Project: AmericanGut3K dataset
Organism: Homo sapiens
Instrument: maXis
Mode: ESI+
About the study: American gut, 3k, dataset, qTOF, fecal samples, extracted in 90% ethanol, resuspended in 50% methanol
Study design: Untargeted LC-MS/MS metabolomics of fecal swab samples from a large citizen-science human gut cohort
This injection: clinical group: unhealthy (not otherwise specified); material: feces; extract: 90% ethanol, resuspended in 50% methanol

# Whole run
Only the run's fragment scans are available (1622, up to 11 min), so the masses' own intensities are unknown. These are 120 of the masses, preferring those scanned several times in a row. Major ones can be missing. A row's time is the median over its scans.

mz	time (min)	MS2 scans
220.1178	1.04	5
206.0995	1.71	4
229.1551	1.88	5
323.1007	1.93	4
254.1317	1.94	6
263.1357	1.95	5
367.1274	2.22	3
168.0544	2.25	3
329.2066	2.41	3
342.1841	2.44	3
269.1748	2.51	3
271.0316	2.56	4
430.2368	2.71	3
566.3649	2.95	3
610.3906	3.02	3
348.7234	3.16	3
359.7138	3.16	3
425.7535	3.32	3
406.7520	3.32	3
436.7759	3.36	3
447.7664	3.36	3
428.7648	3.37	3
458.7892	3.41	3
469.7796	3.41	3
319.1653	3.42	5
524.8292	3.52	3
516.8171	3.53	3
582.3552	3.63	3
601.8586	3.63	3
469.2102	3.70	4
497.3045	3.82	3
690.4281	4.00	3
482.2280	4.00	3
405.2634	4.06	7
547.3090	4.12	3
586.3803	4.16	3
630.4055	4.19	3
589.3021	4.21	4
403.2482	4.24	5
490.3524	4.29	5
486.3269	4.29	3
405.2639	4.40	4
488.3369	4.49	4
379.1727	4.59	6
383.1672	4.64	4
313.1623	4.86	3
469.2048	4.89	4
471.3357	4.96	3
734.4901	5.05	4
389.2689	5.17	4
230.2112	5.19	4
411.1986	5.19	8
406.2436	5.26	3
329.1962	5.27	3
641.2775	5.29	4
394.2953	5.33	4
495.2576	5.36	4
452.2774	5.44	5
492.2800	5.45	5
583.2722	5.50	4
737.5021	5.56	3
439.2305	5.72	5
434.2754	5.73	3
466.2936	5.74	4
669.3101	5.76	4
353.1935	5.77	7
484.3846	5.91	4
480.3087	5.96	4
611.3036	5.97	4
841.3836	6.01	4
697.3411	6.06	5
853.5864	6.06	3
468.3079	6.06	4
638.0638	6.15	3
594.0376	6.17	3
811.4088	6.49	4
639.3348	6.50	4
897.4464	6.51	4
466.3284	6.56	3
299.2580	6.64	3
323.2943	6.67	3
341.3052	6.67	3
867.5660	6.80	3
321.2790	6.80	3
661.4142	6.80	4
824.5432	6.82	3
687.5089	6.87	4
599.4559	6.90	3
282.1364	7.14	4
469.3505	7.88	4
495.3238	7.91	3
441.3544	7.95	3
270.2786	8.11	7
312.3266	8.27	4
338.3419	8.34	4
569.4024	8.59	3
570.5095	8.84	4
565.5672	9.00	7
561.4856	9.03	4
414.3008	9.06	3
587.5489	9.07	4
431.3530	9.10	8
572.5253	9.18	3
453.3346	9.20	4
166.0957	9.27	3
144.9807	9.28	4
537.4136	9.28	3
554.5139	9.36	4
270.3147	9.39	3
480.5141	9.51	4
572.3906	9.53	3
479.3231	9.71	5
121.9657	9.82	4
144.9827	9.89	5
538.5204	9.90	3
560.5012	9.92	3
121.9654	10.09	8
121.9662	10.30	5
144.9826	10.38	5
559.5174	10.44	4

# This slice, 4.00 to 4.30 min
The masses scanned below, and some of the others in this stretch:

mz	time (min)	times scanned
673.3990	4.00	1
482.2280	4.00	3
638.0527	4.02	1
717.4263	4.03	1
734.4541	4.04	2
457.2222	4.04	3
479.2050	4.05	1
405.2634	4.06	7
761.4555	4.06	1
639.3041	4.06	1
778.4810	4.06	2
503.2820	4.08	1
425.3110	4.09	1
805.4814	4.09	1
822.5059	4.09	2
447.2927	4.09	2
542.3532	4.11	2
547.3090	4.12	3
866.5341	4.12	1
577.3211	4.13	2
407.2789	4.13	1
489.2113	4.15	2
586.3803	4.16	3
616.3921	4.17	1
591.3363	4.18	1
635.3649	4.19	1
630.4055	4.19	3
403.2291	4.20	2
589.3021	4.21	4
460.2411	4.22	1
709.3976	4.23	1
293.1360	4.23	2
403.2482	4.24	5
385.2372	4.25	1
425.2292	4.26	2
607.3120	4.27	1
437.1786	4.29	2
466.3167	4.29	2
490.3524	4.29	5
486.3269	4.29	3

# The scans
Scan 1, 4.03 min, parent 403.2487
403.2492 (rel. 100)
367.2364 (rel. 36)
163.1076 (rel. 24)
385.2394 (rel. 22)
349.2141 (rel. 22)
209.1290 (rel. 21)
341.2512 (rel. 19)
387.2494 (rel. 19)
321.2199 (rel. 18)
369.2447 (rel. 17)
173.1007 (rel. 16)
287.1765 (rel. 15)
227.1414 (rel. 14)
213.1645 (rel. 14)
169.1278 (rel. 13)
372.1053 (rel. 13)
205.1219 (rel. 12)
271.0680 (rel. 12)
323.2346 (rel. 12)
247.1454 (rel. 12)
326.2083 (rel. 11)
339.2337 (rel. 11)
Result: Fragments: 349.2141 C24H29O2+, 321.2199 C23H29O+, 227.1414 C16H19O+. Ion formula probably C24H35O5+.

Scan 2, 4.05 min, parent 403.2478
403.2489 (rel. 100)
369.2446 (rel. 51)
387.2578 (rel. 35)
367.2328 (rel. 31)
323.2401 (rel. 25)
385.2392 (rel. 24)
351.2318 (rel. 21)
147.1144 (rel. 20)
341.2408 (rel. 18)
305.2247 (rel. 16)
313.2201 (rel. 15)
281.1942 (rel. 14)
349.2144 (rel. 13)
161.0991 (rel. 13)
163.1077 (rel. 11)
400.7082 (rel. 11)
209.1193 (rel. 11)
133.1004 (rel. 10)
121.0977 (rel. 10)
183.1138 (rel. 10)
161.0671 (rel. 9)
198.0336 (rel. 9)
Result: The ion is C24H35O5+. This scan alone may not settle the call.

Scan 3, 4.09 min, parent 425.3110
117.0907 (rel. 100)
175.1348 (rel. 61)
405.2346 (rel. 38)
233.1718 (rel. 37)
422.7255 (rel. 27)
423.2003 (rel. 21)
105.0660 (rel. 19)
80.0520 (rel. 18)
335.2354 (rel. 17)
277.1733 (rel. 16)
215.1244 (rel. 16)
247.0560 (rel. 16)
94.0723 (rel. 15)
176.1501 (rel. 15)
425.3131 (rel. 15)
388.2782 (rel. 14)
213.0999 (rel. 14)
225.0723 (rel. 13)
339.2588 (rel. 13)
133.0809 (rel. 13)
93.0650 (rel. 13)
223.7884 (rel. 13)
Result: Tentatively PPG (7), CC(O)COC(C)COC(C)COC(C)COC(C)COC(C)COC(C)CO (C21H44O8, [M+H]+).

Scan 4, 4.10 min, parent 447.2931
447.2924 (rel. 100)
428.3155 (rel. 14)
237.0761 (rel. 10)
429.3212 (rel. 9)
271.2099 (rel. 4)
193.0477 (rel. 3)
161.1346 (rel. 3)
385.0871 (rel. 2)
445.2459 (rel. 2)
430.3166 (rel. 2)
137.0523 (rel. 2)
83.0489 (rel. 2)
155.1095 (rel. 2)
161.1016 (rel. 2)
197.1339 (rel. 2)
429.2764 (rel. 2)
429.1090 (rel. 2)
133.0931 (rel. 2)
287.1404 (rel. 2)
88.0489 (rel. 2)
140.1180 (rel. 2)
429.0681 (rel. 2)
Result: Appears at about the same time as scan 3, and the two masses fit one molecule, C21H44O8, as [M+H]+ there and [M+Na]+ here. The ion is then C21H44NaO8+.

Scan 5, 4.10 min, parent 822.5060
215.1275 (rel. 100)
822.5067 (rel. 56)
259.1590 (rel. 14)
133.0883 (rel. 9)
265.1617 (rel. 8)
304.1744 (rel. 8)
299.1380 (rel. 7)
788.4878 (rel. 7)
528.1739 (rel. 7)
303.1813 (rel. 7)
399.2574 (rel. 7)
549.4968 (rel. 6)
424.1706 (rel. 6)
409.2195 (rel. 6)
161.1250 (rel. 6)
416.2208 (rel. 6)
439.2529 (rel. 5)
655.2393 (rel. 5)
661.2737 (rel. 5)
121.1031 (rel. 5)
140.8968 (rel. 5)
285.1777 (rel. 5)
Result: Likely formula C37H72O18 ([M+NH4]+, ion C37H76NO18+). This scan alone may not settle the call.
Structure candidates for C37H72O18 [M+NH4]+, most likely first: 0.16 O=C(O)CCCCCCCC(=O)OCCOCCOCCOCCOCCOCCOCCOCCOCCOCCOCCOCCOCCOCCO (in silico); 0.84 other

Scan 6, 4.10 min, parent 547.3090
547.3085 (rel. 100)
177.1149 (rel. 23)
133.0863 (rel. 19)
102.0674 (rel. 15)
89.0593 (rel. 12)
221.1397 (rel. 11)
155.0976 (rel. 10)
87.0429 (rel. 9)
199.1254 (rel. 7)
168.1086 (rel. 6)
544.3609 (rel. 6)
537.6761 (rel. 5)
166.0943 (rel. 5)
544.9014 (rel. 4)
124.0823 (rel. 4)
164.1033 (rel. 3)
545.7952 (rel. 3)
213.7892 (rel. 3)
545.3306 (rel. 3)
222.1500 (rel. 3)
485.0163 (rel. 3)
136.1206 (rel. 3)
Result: Ion formula probably C27H47O11+. This scan alone may not settle the call.

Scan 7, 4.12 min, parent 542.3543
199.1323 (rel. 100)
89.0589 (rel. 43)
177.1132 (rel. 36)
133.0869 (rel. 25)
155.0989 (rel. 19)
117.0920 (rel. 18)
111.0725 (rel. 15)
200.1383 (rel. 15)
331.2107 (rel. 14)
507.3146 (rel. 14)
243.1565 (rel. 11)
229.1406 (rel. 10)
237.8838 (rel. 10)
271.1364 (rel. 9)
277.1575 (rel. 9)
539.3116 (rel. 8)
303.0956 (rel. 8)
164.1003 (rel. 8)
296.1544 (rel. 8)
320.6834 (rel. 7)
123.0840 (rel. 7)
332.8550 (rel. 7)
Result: Ion formula probably C25H52NO11+. This scan alone may not settle the call.

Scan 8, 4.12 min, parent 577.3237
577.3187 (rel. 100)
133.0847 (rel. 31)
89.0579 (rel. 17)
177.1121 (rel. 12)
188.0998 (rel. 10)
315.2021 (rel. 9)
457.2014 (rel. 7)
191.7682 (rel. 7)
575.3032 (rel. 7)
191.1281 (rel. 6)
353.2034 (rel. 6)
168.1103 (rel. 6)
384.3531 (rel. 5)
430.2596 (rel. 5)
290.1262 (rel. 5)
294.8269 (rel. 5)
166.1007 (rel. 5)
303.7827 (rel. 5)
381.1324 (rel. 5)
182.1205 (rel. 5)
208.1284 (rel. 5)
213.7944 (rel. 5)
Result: Ion formula probably C28H49O12+. This scan alone may not settle the call.

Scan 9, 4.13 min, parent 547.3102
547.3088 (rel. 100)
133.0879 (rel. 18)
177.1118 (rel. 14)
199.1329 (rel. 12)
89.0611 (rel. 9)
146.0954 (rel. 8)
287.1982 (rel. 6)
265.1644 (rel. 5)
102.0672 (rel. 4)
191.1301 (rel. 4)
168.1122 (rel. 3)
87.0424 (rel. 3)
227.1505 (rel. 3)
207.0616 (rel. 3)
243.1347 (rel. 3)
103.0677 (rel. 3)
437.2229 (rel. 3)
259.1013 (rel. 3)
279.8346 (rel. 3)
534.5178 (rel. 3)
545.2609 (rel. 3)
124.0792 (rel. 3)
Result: Ion formula probably C27H47O11+. This scan alone may not settle the call.

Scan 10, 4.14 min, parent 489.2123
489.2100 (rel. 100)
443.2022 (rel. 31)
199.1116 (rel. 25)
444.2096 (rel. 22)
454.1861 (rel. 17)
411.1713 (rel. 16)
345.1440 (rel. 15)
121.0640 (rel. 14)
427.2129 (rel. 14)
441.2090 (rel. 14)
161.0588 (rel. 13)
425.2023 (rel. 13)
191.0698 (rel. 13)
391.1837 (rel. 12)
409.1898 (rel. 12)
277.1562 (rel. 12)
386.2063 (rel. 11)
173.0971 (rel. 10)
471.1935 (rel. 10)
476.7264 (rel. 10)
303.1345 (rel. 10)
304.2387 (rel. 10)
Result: Ion formula probably C26H33O9+.

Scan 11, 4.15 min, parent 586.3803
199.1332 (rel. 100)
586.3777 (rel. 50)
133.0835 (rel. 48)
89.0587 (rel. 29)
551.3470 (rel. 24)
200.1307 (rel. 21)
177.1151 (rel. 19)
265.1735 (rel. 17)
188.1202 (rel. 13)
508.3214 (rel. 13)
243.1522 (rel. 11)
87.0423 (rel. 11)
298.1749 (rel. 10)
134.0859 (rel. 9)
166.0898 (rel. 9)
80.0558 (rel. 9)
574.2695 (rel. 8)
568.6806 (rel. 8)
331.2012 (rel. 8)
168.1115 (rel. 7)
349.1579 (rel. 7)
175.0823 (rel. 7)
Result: Likely formula C27H52O12 ([M+NH4]+, ion C27H56NO12+). This scan alone may not settle the call.

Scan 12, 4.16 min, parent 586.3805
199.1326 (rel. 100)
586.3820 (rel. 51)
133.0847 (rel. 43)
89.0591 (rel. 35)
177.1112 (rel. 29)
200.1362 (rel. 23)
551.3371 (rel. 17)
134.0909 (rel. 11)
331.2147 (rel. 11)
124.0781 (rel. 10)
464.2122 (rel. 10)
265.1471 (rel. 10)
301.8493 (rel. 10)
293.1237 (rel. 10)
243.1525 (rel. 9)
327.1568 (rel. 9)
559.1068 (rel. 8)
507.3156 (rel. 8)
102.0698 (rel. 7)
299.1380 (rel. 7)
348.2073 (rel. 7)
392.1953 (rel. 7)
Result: Likely formula C27H52O12 ([M+NH4]+, ion C27H56NO12+). This scan alone may not settle the call.

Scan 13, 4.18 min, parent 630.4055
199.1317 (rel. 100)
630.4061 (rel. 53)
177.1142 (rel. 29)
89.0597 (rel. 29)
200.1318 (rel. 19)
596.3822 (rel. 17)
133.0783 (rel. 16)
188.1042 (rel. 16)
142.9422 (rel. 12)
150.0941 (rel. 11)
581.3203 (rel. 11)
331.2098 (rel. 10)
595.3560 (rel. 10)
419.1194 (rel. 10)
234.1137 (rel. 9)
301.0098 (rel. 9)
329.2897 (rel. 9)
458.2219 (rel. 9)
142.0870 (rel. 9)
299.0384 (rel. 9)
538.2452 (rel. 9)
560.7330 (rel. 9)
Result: Ion formula probably C29H60NO13+. This scan alone may not settle the call.

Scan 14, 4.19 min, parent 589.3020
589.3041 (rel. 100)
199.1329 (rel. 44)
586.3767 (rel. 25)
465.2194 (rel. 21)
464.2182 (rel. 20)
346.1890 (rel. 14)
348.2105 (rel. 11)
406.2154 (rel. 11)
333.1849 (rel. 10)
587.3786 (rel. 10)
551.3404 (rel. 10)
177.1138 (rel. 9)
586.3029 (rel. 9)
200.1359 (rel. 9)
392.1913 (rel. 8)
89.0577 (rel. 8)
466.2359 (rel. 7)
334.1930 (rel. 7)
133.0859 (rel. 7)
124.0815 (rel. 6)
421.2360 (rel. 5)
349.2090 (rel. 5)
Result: Peaks explained: 406.2154 C29H28NO+, 348.2105 C15H30N3O6+, 346.1890 C22H24N3O+, 199.1329 C11H19O3+. Ion formula probably C33H41N4O6+.

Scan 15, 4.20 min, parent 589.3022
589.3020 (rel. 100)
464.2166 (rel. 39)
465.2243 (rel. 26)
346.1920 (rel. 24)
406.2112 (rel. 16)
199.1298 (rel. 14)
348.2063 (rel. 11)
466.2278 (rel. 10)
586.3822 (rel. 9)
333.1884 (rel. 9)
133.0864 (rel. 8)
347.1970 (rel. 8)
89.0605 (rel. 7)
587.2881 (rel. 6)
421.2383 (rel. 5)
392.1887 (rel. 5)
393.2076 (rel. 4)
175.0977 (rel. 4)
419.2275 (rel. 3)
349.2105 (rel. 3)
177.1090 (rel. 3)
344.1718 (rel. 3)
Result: Likely formula C33H40N4O6 ([M+H]+, ion C33H41N4O6+). Likely class: Tetrapyrroles and derivatives. This scan alone may not settle the call.

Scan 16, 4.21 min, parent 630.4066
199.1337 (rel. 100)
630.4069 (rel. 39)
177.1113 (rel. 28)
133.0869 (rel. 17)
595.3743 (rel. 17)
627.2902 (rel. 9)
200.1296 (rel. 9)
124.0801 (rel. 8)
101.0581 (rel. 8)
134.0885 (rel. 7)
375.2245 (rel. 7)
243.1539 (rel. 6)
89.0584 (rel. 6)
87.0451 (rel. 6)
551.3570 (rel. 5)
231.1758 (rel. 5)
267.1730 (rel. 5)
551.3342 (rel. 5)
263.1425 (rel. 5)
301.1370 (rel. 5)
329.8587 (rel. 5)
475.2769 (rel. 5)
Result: Likely formula C29H56O13 ([M+NH4]+, ion C29H60NO13+). This scan alone may not settle the call.

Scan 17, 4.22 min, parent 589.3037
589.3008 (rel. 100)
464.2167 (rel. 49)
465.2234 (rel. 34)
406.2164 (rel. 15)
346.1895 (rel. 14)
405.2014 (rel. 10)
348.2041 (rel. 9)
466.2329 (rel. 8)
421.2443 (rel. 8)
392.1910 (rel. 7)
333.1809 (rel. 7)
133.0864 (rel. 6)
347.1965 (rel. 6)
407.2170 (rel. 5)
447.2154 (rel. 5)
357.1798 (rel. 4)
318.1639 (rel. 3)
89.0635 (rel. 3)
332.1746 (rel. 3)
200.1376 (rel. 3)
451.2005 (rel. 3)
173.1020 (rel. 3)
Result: Assigned ions: 465.2234 C28H33O6+, 464.2167 C26H30N3O5+, 406.2164 C29H28NO+, 346.1895 C22H24N3O+. Likely formula C33H40N4O6 ([M+H]+, ion C33H41N4O6+). Likely class: Tetrapyrroles and derivatives.
Structure candidates for C33H40N4O6 [M+H]+, most likely first: 0.10 CC=C1C(=CC2=NC(=Cc3[nH]c(CC4NC(=O)C(CC)=C4C)c(C)c3CCC(=O)O)C(CCC(=O)O)=C2C)NC(=O)C1C (in silico); 0.90 other

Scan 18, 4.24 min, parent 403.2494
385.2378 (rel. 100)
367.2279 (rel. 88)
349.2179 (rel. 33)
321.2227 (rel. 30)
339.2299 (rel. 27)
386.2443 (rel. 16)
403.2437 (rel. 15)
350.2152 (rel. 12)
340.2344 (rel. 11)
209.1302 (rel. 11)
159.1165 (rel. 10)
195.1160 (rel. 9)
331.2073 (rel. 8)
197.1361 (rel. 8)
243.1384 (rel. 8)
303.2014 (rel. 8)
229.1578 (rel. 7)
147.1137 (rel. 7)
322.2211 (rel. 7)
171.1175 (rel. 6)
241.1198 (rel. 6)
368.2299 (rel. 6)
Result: The ion is C24H35O5+. This scan alone may not settle the call.

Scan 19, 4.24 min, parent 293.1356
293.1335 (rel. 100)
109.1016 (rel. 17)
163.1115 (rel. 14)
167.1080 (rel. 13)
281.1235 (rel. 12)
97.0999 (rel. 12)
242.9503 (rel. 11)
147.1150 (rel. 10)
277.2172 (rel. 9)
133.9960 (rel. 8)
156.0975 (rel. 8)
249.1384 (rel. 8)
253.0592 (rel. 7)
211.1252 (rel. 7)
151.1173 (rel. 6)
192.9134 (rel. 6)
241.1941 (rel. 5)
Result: Ion formula probably C14H22NaO5+. This scan alone may not settle the call.

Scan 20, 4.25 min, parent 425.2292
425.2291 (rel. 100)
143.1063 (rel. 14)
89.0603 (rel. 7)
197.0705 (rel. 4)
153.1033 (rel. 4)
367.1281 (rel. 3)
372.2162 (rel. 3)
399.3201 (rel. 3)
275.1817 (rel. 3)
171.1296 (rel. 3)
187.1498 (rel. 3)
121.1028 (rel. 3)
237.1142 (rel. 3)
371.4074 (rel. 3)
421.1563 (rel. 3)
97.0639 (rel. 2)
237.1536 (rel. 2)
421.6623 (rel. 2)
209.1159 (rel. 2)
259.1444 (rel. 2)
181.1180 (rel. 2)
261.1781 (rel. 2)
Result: Ion formula probably C26H33O5+. This scan alone may not settle the call.

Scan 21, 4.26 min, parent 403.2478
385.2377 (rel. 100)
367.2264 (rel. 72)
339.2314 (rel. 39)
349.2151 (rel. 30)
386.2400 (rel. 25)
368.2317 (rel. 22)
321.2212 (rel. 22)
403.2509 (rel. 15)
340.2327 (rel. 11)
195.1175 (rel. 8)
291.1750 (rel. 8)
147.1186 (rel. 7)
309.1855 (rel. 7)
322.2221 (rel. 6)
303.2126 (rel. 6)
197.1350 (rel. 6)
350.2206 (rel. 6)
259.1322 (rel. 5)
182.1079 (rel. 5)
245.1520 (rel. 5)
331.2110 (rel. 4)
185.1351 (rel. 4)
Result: C24H34O5, [M+H]+: Dehydrocholic acid or an isomer (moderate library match). CC(CCC(=O)O)C1CCC2C3C(=O)CC4CC(=O)CCC4(C)C3CC(=O)C12C

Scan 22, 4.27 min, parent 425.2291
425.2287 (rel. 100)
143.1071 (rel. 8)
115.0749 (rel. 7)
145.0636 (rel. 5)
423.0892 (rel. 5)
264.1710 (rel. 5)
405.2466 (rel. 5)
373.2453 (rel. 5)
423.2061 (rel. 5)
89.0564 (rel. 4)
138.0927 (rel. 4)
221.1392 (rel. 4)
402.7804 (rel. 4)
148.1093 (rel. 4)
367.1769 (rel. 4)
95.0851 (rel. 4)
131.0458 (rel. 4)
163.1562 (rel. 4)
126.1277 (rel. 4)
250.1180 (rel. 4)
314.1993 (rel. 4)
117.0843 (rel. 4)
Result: Appears at about the same time as scan 21, and the two masses fit one molecule, C24H34O5, as [M+H]+ there and [M+Na]+ here. From this scan alone: Ion formula probably C26H33O5+. This scan alone may not settle the call.

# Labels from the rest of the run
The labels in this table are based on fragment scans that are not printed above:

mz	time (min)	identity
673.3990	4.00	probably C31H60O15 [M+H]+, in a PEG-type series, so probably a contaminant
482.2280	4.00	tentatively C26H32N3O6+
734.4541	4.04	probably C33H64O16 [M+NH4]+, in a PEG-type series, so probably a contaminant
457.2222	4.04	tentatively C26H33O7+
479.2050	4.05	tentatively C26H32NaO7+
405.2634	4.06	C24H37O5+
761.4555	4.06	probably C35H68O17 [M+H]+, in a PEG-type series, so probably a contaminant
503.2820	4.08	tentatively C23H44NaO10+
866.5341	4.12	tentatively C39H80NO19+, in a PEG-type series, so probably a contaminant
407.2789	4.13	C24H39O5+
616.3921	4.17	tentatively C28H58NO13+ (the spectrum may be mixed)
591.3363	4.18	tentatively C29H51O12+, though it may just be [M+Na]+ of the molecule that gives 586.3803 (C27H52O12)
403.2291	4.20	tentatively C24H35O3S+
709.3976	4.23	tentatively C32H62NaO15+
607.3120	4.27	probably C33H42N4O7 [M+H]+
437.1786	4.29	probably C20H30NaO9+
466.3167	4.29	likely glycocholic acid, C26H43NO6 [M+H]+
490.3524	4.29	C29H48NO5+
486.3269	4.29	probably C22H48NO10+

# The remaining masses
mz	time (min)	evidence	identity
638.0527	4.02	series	likely an ethoxylated polymer, in a series 44.026 Da apart in neutral mass
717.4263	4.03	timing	probably [M+H]+ of the molecule that gives 734.4541 (C33H64O16), in a PEG-type series, so probably a contaminant
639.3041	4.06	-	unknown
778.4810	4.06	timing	probably [M+NH4]+ of the molecule that gives 761.4555 (C35H68O17), in a PEG-type series, so probably a contaminant
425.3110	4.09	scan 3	tentatively PPG (7), C21H44O8 [M+H]+, usually a lab contaminant
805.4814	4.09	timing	probably [M+H]+ of the molecule that gives 822.5059 (C37H72O18), in a PEG-type series, so probably a contaminant
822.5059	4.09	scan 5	probably C37H72O18 [M+NH4]+, in a PEG-type series, so probably a contaminant
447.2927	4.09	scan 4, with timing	probably [M+Na]+ of the molecule that gives 425.3110 (tentatively PPG (7)), usually a lab contaminant
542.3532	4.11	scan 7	tentatively C25H52NO11+
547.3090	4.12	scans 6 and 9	tentatively C27H47O11+
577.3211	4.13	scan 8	tentatively C28H49O12+
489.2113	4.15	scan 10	tentatively C26H33O9+
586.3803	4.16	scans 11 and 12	probably C27H52O12 [M+NH4]+
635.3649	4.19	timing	probably [M+Na]+ of the molecule that gives 630.4055 (C29H56O13)
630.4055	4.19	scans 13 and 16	probably C29H56O13 [M+NH4]+
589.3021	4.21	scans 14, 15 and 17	probably C33H40N4O6 [M+H]+
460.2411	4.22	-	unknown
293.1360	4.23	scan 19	tentatively C14H22NaO5+
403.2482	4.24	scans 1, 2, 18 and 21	tentatively Dehydrocholic acid or an isomer, C24H34O5 [M+H]+
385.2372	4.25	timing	probably [M+H-H2O]+ of the molecule that gives 403.2482 (tentatively Dehydrocholic acid or an isomer)
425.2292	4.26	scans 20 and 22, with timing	tentatively C26H33O5+, though it may just be [M+Na]+ of the molecule that gives 403.2482 (tentatively Dehydrocholic acid or an isomer)

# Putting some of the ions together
- At 4.04 min, 2 masses probably come from one molecule, C33H64O16, in a PEG-type series, so probably a contaminant: 734.4541 [M+NH4]+ and 717.4263 [M+H]+.
- At 4.06 min, 2 masses probably come from one molecule, C35H68O17, in a PEG-type series, so probably a contaminant: 761.4555 [M+H]+ and 778.4810 [M+NH4]+.
- At 4.09 min, 2 masses probably come from one molecule, tentatively PPG (7) (C21H44O8), usually a lab contaminant: 425.3110 [M+H]+ and 447.2927 [M+Na]+.
- At 4.09 min, 2 masses probably come from one molecule, C37H72O18, in a PEG-type series, so probably a contaminant: 822.5059 [M+NH4]+ and 805.4814 [M+H]+.
- At 4.19 min, 2 masses probably come from one molecule, C29H56O13: 630.4055 [M+NH4]+ and 635.3649 [M+Na]+.
- At 4.24 min, 2 masses probably come from one molecule, tentatively Dehydrocholic acid or an isomer (C24H34O5): 403.2482 [M+H]+ and 385.2372 [M+H-H2O]+.